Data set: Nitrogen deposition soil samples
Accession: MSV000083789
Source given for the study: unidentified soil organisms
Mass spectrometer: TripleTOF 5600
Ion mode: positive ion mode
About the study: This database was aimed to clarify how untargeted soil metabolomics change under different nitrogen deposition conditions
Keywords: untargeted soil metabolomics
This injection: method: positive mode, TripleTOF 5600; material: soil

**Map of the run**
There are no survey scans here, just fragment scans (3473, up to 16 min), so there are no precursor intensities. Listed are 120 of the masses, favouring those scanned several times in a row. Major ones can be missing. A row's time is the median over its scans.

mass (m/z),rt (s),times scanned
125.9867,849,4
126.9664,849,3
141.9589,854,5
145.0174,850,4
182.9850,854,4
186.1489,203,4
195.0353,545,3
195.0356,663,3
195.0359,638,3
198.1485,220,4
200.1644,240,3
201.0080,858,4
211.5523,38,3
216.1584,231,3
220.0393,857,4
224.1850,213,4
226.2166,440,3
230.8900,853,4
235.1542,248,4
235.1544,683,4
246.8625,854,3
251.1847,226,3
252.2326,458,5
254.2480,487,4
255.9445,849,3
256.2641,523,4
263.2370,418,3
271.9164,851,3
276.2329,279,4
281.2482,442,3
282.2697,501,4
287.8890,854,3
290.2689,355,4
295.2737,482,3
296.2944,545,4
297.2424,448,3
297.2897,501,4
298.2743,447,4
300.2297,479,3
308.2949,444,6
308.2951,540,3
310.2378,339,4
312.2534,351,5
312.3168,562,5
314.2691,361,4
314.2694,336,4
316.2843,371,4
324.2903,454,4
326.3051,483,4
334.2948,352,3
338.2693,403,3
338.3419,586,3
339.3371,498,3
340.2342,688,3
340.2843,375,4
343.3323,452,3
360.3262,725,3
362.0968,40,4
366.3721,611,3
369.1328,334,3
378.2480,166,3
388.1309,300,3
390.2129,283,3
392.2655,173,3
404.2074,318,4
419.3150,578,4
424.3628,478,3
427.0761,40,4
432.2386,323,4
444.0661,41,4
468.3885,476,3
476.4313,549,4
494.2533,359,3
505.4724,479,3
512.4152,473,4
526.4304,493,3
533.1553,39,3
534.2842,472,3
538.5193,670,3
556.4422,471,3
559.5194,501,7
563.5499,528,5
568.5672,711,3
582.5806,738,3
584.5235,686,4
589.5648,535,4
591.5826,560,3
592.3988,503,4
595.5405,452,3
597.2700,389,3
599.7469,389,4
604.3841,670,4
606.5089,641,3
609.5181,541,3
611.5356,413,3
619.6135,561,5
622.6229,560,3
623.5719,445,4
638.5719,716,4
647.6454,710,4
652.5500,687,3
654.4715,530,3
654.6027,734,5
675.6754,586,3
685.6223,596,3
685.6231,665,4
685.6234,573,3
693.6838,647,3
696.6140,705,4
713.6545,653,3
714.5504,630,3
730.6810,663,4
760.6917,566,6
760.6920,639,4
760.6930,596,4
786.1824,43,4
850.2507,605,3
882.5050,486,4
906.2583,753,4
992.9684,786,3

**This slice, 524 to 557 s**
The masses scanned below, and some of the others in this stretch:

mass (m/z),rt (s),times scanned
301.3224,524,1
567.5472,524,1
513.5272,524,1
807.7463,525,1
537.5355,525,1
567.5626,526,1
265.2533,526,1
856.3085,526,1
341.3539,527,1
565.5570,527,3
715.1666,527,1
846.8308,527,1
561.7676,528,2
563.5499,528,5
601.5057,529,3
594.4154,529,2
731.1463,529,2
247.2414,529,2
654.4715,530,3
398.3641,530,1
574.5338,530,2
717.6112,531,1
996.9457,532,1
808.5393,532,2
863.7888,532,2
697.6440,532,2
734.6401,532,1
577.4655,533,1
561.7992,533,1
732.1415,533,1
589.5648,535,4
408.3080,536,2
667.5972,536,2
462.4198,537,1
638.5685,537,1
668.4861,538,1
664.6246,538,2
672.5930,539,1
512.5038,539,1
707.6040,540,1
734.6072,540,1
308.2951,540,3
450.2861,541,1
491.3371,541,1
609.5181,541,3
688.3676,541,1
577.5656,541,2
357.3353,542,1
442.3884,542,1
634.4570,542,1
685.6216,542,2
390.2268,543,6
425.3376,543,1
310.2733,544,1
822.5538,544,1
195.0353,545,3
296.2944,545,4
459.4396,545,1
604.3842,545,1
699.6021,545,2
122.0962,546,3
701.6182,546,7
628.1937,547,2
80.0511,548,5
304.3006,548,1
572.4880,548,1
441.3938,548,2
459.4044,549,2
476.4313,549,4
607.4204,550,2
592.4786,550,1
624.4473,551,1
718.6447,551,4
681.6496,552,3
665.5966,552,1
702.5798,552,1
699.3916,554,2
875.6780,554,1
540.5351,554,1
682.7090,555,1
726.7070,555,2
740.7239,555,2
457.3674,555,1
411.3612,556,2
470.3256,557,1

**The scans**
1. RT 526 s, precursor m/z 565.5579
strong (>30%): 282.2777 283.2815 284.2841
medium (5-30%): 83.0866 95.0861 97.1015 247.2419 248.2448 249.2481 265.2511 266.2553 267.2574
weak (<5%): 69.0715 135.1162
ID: Ion formula probably C36H71N2O2+. What was isolated is the M+2 isotope of that ion. (p = 0.87)

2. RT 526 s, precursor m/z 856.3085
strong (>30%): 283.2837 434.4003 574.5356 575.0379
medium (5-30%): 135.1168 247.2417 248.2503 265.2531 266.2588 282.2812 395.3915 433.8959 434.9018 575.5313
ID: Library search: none. No confident formula. By mass alone: 135.1168 C10H15+.

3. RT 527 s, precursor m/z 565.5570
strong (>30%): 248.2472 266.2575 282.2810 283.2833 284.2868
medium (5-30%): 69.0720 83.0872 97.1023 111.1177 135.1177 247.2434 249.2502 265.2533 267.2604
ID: Ion formula probably C36H71N2O2+. What was isolated is the M+2 isotope of that ion.

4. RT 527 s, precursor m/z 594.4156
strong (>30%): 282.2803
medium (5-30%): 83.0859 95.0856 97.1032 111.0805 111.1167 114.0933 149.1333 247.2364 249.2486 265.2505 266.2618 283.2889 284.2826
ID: Ion formula probably C30H61NO8P+. (p = 0.70). Class: Glycerophospholipids. This scan alone may not settle the call.
Chance of each structure for C30H60NO8P [M+H]+:
- CCCCCCCCCCCCCCCC(=O)NCCOP(=O)(O)OCC(O)COC(=O)CCCCCCCC, p=0.22
- something else, p=0.78
Fragment ions:
- 282.2803 C18H36NO+
- 149.1333 C11H17+
- 111.1167 C8H15+
- 111.0805 C7H11O+
- 95.0856 C7H11+
- 83.0859 C6H11+

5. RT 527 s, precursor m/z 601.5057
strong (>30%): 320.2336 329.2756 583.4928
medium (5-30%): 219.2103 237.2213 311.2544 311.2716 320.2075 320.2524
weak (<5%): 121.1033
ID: The ion is C36H70KN2O2+. Another ion of the same compound would help confirm this. (p = 0.91).
Fragment ions:
- 583.4928 C36H68KN2O+ (loss of H2O)
- 320.2336 C18H35KNO+
- 237.2213 C16H29O+
- 219.2103 C16H27+

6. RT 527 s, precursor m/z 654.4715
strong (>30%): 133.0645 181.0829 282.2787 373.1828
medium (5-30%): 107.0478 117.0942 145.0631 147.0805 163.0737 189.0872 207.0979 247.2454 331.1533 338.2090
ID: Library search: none. No confident formula.

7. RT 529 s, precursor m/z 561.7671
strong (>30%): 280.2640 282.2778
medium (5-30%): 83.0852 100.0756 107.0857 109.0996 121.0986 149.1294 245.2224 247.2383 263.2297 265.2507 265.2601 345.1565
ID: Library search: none. No confident formula. By mass alone: 107.0857 C8H11+, 83.0852 C6H11+.

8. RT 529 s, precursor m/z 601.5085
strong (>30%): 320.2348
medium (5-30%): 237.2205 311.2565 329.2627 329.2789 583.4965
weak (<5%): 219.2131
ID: Ion formula probably C36H70KN2O2+. Another ion of the same compound would help confirm this. (p = 0.78).
Fragment ions:
- 583.4965 C36H68KN2O+ (loss of H2O)
- 329.2627 C21H38K+
- 320.2348 C18H35KNO+
- 237.2205 C16H29O+

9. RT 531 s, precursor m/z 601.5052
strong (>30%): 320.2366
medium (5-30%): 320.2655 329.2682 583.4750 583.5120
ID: Ion formula probably C36H70KN2O2+. Another ion of the same compound would help confirm this.

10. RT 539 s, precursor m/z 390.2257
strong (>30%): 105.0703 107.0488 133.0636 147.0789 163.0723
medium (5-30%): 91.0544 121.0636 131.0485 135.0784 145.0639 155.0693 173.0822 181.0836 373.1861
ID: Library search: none. No confident formula. By mass alone: 105.0703 C8H9+, 91.0544 C7H7+.

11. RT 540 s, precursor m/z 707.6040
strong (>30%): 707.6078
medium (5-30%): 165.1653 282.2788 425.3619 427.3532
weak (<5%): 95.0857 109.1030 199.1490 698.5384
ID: C44H80N2NaO3+; most likely C44H80N2O3 as [M+Na]+. No structure assigned. (p = 0.79). Class: Fatty Acyls. Another ion of the same compound would help confirm this.
Fragment ions:
- 707.6078 C44H80N2NaO3+ (precursor)
- 427.3532 C27H48NaO2+
- 425.3619 C27H48NNaO+•
- 282.2788 C18H36NO+
- 199.1490 C15H19+
- 95.0857 C7H11+

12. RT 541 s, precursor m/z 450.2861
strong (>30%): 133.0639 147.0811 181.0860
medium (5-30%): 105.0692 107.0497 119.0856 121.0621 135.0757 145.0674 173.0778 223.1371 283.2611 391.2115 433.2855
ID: C25H40NO6+; most likely C25H36O6 as [M+NH4]+. No structure assigned. (p = 0.97). Class: Benzene and substituted derivatives.
Fragment ions:
- 391.2115 C22H31O6+ (loss of C3H9N)
- 223.1371 C16H17N+•
- 181.0860 C10H13O3+
- 147.0811 C10H11O+
- 133.0639 C9H9O+
- 119.0856 C9H11+
- 107.0497 C7H7O+
- 105.0692 C8H9+

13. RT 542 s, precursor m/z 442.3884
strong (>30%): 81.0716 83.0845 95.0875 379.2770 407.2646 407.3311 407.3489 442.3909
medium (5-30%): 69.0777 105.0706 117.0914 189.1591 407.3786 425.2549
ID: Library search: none. No confident formula. By mass alone: 105.0706 C8H9+, 83.0845 C6H11+.

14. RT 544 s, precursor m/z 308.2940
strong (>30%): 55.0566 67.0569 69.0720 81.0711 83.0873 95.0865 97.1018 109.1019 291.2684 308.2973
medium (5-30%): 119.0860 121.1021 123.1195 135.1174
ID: The ion is C20H38NO+. (p = 1.00).
Fragment ions:
- 308.2973 C20H38NO+ (precursor)
- 291.2684 C20H35O+ (loss of NH3)
- 135.1174 C10H15+
- 121.1021 C9H13+
- 119.0860 C9H11+
- 109.1019 C8H13+
- 97.1018 C7H13+
- 95.0865 C7H11+

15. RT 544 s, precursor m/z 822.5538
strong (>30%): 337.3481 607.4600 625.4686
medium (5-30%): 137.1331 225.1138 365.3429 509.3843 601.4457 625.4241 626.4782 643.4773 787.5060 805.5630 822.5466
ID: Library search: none. No confident formula. By mass alone: 137.1331 C10H17+.

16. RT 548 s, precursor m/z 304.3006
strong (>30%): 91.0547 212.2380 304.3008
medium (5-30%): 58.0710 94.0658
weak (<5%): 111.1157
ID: Benzododecinium, CCCCCCCCCCCC[N+](C)(C)Cc1ccccc1 or a close isomer (C21H38N, [M]+). (p = 0.91). Class: Benzene and substituted derivatives.
Chance of each structure for C21H38N [M]+:
- Benzododecinium, CCCCCCCCCCCC[N+](C)(C)Cc1ccccc1, p=0.46
- something else, p=0.54
Fragment ions:
- 304.3008 C21H38N+ (precursor)
- 212.2380 C14H30N+ (loss of C7H8)
- 94.0658 C6H8N+
- 91.0547 C7H7+

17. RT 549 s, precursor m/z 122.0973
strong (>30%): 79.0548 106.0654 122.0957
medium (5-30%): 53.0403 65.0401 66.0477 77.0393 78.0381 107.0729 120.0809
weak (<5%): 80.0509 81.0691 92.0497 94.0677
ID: C8H12N+; most likely C8H11N as [M+H]+. No structure assigned. (p = 0.99). Class: Pyridines and derivatives.
Chance of each structure for C8H11N [M+H]+:
- 2,4,6-Trimethylpyridine, Cc1cc(C)nc(C)c1, p=0.15
- 2,3,6-trimethylpyridine, Cc1ccc(C)c(C)n1, p=0.06
- 2,3,5-Trimethylpyridine, Cc1cnc(C)c(C)c1, p=0.04
- something else, p=0.75
Fragment ions:
- 122.0957 C8H12N+ (precursor)
- 107.0729 C7H9N+•
- 106.0654 C7H8N+ (loss of CH4)
- 92.0497 C6H6N+ (loss of C2H6)
- 81.0691 C6H9+ (loss of C2H3N)
- 79.0548 C6H7+ (loss of C2H5N)
- 77.0393 C6H5+ (loss of C2H7N)

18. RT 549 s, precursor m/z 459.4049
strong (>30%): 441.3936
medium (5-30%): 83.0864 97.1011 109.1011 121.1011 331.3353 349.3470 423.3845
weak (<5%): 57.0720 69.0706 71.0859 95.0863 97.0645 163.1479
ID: Likely the lipid MG 24:0;O (C27H54O5, [M+H]+). (p = 0.70).
Fragment ions:
- 441.3936 C27H53O4+ (loss of H2O)
- 423.3845 C27H51O3+ (loss of 2 H2O)
- 349.3470 C24H45O+
- 331.3353 C24H43+
- 163.1479 C12H19+
- 121.1011 C9H13+
- 109.1011 C8H13+
- 97.1011 C7H13+
- 97.0645 C6H9O+
- 95.0863 C7H11+
- 83.0864 C6H11+
- 71.0859 C5H11+
- 69.0706 C5H9+

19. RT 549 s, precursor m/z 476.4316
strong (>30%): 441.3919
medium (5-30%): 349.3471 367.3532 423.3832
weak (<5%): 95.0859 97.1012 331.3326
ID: Elutes with scan 18, and the two masses fit one molecule, C27H54O5, as [M+H]+ there and [M+NH4]+ here. Likely the lipid MG 24:0;O (C27H54O5, [M+NH4]+). (p = 0.75).
Fragment ions:
- 441.3919 C27H53O4+ (loss of H2O + NH3)
- 423.3832 C27H51O3+ (loss of 2 H2O + NH3)
- 349.3471 C24H45O+

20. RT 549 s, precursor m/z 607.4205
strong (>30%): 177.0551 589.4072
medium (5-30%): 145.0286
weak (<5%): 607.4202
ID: C35H59O8+; most likely C35H58O8 as [M+H]+. No structure assigned. (p = 1.00). Class: Cinnamic acids and derivatives.
Chance of each structure for C35H58O8 [M+H]+:
- COc1cc(C=CC(=O)OCC(O)COC(=O)CCCCCCCCCCCCCCCCCCCCCO)ccc1O (in silico), p=0.13
- COc1cc(C=CC(=O)OCCCCCCCCCCCCCCCCCCCCCC(=O)OCC(O)CO)ccc1O (in silico), p=0.09
- something else, p=0.78
Fragment ions:
- 607.4202 C35H59O8+ (precursor)
- 589.4072 C35H57O7+ (loss of H2O)
- 177.0551 C10H9O3+
- 145.0286 C9H5O2+

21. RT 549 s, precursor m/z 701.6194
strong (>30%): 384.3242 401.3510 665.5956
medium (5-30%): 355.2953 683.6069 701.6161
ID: Tentatively CCCCCCC(O)CCCCCCCCCCC(=O)NCc1cccc(CNC(=O)CCCCCCCCCCC(O)CCCCCC)c1 or a related isomer (C44H80N2O4, [M+H]+). (p = 0.55). Class: Fatty Acyls.
Fragment ions:
- 701.6161 C44H81N2O4+ (precursor)
- 683.6069 C44H79N2O3+ (loss of H2O)
- 665.5956 C44H77N2O2+ (loss of 2 H2O)
- 401.3510 C26H45N2O+
- 355.2953 C20H39N2O3+

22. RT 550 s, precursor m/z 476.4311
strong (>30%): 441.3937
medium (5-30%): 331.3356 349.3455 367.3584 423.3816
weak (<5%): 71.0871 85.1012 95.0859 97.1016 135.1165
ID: Comes out with scan 18, and the two masses fit one molecule, C27H54O5, as [M+H]+ there and [M+NH4]+ here. Likely the lipid MG 24:0;O (C27H54O5, [M+NH4]+). (p = 0.75).
Fragment ions:
- 441.3937 C27H53O4+ (loss of H2O + NH3)
- 423.3816 C27H51O3+ (loss of 2 H2O + NH3)
- 367.3584 C24H47O2+
- 349.3455 C24H45O+
- 331.3356 C24H43+
- 135.1165 C10H15+

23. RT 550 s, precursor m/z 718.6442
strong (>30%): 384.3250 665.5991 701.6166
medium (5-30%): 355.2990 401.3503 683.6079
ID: C44H84N3O4+; most likely C44H80N2O4 as [M+NH4]+. No structure assigned. (p = 0.72).
Fragment ions:
- 701.6166 C44H81N2O4+ (loss of NH3)
- 683.6079 C44H79N2O3+ (loss of H2O + NH3)
- 665.5991 C44H77N2O2+ (loss of 2 H2O + NH3)
- 384.3250 C26H42NO+
- 355.2990 C25H39O+

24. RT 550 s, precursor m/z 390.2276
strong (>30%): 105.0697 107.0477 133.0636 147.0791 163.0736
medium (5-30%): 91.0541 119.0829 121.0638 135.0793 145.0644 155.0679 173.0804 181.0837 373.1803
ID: Ion formula probably C22H32NO5+. The call may need more than this one scan.

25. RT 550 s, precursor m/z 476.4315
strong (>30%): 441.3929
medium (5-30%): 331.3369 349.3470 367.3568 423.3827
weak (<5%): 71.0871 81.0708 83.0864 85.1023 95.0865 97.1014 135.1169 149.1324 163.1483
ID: Appears at about the same time as scan 18, and the two masses fit one molecule, C27H54O5, as [M+H]+ there and [M+NH4]+ here. Likely the lipid MG 24:0;O (C27H54O5, [M+NH4]+). (p = 0.75).
Fragment ions:
- 441.3929 C27H53O4+ (loss of H2O + NH3)
- 423.3827 C27H51O3+ (loss of 2 H2O + NH3)
- 367.3568 C24H47O2+
- 349.3470 C24H45O+
- 331.3369 C24H43+
- 97.1014 C7H13+
- 83.0864 C6H11+

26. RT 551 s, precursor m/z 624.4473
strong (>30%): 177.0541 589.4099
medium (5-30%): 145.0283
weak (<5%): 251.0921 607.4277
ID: Appears at about the same time as scan 20, and together they fit one molecule, C35H58O8, as [M+H]+ there and [M+NH4]+ here. So this ion is probably C35H62NO8+.
Chance of each structure for C35H58O8 [M+NH4]+:
- COc1cc(C=CC(=O)OCC(O)COC(=O)CCCCCCCCCCCCCCCCCCCCCO)ccc1O (in silico), p=0.11
- COc1cc(C=CC(=O)OCCCCCCCCCCCCCCCCCCCCCC(=O)OCC(O)CO)ccc1O (in silico), p=0.05
- something else, p=0.84
Fragment ions:
- 589.4099 C35H57O7+ (loss of H2O + NH3)
- 177.0541 C10H9O3+
- 145.0283 C9H5O2+

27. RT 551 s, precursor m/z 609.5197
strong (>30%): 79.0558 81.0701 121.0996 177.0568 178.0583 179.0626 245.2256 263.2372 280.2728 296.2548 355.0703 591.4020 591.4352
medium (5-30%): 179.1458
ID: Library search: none. No confident formula. By mass alone: 81.0701 C6H9+.

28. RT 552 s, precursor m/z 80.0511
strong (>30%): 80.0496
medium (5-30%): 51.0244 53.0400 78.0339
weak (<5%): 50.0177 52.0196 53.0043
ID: The ion is C5H6N+.

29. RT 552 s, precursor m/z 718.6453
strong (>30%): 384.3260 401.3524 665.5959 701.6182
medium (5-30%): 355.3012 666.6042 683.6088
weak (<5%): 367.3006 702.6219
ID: C44H84N3O4+; most likely C44H80N2O4 as [M+NH4]+. No structure assigned. (p = 0.72).
Fragment ions:
- 701.6182 C44H81N2O4+ (loss of NH3)
- 683.6088 C44H79N2O3+ (loss of H2O + NH3)
- 665.5959 C44H77N2O2+ (loss of 2 H2O + NH3)
- 401.3524 C26H45N2O+
- 384.3260 C26H42NO+
- 355.3012 C25H39O+

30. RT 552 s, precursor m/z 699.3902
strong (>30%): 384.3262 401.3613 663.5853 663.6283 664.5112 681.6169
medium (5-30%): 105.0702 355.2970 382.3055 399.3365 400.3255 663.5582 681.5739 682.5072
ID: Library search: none. No confident formula. By mass alone: 105.0702 C8H9+.

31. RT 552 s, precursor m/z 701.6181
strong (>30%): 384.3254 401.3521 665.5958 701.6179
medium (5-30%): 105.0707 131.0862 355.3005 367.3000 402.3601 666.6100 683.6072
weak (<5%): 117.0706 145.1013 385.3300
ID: Tentatively CCCCCCC(O)CCCCCCCCCCC(=O)NCc1cccc(CNC(=O)CCCCCCCCCCC(O)CCCCCC)c1 or a related isomer (C44H80N2O4, [M+H]+). (p = 0.55). Class: Fatty Acyls.
Fragment ions:
- 701.6179 C44H81N2O4+ (precursor)
- 683.6072 C44H79N2O3+ (loss of H2O)
- 666.6100 C44H78N2O2+•
- 665.5958 C44H77N2O2+ (loss of 2 H2O)
- 401.3521 C26H45N2O+
- 384.3254 C26H42NO+
- 367.3000 C26H39O+
- 355.3005 C25H39O+
- 131.0862 C10H11+
- 117.0706 C9H9+
- 105.0707 C8H9+

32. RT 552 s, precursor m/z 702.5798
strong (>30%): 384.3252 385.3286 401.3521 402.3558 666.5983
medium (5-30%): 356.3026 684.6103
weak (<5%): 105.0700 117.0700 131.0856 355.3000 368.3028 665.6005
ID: The ion is C42H81KNO4+. Another ion of the same compound would help confirm this.

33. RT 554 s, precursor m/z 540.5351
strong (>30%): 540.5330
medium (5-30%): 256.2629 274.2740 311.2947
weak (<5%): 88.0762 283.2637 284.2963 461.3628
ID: The ion is C34H70NO3+. (p = 0.99).
Fragment ions:
- 540.5330 C34H70NO3+ (precursor)
- 311.2947 C20H39O2+
- 284.2963 C18H38NO+
- 283.2637 C18H35O2+
- 274.2740 C16H36NO2+
- 256.2629 C16H34NO+
- 88.0762 C4H10NO+

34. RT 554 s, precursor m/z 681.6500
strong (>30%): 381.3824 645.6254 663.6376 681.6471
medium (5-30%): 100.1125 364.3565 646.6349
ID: The ion is C42H85N2O4+. (p = 0.98). Class: Fatty Acyls.
Fragment ions:
- 681.6471 C42H85N2O4+ (precursor)
- 663.6376 C42H83N2O3+ (loss of H2O)
- 645.6254 C42H81N2O2+ (loss of 2 H2O)
- 381.3824 C24H49N2O+
- 364.3565 C24H46NO+
- 100.1125 C6H14N+

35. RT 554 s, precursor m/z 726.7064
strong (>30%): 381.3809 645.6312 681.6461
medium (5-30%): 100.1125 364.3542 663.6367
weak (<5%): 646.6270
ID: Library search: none. No confident formula. Losses from the precursor: C2H7N to 681.6461. By mass alone: 100.1125 C6H14N+.

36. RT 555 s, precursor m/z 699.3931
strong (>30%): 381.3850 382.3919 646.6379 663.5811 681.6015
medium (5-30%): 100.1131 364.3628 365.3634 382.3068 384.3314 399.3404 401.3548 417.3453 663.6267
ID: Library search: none. No confident formula. By mass alone: 100.1131 C6H14N+.

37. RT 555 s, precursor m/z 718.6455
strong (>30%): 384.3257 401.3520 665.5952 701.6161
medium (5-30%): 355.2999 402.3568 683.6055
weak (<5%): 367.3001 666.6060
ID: C44H84N3O4+; most likely C44H80N2O4 as [M+NH4]+. No structure assigned. (p = 0.72).
Fragment ions:
- 701.6161 C44H81N2O4+ (loss of NH3)
- 683.6055 C44H79N2O3+ (loss of H2O + NH3)
- 665.5952 C44H77N2O2+ (loss of 2 H2O + NH3)
- 401.3520 C26H45N2O+
- 384.3257 C26H42NO+
- 355.2999 C25H39O+

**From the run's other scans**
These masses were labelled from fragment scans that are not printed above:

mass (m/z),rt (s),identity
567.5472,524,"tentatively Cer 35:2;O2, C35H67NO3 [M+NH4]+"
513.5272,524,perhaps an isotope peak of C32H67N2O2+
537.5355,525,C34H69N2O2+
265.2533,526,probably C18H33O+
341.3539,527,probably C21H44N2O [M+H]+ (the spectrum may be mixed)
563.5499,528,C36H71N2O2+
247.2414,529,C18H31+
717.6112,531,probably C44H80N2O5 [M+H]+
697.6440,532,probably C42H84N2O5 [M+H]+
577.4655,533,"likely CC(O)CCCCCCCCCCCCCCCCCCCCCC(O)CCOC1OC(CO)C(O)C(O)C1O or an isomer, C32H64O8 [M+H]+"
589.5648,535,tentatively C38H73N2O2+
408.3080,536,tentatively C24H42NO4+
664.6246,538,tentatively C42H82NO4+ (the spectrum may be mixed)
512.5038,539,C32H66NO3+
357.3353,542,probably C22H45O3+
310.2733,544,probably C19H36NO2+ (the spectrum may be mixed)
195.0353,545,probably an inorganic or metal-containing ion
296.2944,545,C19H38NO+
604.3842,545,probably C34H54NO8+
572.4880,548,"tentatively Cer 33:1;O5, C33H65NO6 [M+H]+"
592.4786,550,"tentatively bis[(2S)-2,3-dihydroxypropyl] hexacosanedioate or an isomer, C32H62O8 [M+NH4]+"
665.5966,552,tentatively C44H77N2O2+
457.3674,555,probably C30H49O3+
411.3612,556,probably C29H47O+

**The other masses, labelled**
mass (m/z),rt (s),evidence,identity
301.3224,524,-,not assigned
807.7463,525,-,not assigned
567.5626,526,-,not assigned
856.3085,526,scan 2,not assigned
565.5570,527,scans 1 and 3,perhaps an isotope peak of C36H71N2O2+
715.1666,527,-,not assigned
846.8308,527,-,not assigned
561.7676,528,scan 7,not assigned
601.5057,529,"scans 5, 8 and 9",probably C36H70KN2O2+
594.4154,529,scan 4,tentatively C30H61NO8P+
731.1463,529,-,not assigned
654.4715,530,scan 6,not assigned
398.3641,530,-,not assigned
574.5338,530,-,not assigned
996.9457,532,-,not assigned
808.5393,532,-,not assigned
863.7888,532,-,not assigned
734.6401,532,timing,probably [M+NH4]+ of the molecule that gives 717.6112 (C44H80N2O5)
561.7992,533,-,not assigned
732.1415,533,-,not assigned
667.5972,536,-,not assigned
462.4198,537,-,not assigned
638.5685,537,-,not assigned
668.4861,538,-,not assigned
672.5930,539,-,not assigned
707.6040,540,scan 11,probably C44H80N2O3 [M+Na]+
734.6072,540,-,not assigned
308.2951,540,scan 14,C20H38NO+
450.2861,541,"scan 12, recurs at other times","probably C25H36O6 [M+NH4]+ (perhaps background, or a peak's tail)"
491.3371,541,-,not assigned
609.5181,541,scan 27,not assigned
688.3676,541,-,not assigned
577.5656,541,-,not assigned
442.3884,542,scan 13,not assigned
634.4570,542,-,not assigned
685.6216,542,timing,probably [M+H]+ of the molecule that gives 707.6040 (C44H80N2O3)
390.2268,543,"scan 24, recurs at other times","tentatively C22H32NO5+ (perhaps background, or a peak's tail)"
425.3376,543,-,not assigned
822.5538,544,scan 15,not assigned
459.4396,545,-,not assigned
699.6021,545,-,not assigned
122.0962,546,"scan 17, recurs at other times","probably C8H11N [M+H]+ (perhaps background, or a peak's tail)"
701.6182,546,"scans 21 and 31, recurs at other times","tentatively CCCCCCC(O)CCCCCCCCCCC(=O)NCc1cccc(CNC(=O)CCCCCCCCCCC(O)CCCCCC)c1 or an isomer, C44H80N2O4 [M+H]+, usually a lab contaminant (perhaps background, or a peak's tail)"
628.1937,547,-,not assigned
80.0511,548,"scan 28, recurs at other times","probably C5H6N+ (perhaps background, or a peak's tail)"
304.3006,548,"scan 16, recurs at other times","Benzododecinium or an isomer, C21H38N [M]+, usually a lab contaminant (perhaps background, or a peak's tail)"
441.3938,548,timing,probably [M+H-H2O]+ of the molecule that gives 459.4044 (likely MG 24:0;O)
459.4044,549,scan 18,"likely MG 24:0;O, C27H54O5 [M+H]+"
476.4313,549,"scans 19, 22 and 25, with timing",probably [M+NH4]+ of the molecule that gives 459.4044 (likely MG 24:0;O)
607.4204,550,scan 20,probably C35H58O8 [M+H]+
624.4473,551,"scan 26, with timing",probably [M+NH4]+ of the molecule that gives 607.4204 (C35H58O8)
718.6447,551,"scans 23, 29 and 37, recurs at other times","probably C44H80N2O4 [M+NH4]+ (perhaps background, or a peak's tail)"
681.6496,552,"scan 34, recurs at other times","C42H85N2O4+ (perhaps background, or a peak's tail)"
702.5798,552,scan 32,probably C42H81KNO4+
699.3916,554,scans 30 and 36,not assigned
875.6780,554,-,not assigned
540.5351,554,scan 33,C34H70NO3+
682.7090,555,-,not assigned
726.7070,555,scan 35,not assigned
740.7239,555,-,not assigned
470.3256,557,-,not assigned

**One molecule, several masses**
- At 531 s, 2 masses probably come from one molecule, C44H80N2O5: 717.6112 [M+H]+ and 734.6401 [M+NH4]+.
- At 540 s, 2 masses probably come from one molecule, C44H80N2O3: 707.6040 [M+Na]+ and 685.6216 [M+H]+.
- At 549 s, 3 masses probably come from one molecule, likely MG 24:0;O (C27H54O5): 459.4044 [M+H]+, 476.4313 [M+NH4]+ and 441.3938 [M+H-H2O]+.
- At 550 s, 2 masses probably come from one molecule, C35H58O8: 607.4204 [M+H]+ and 624.4473 [M+NH4]+.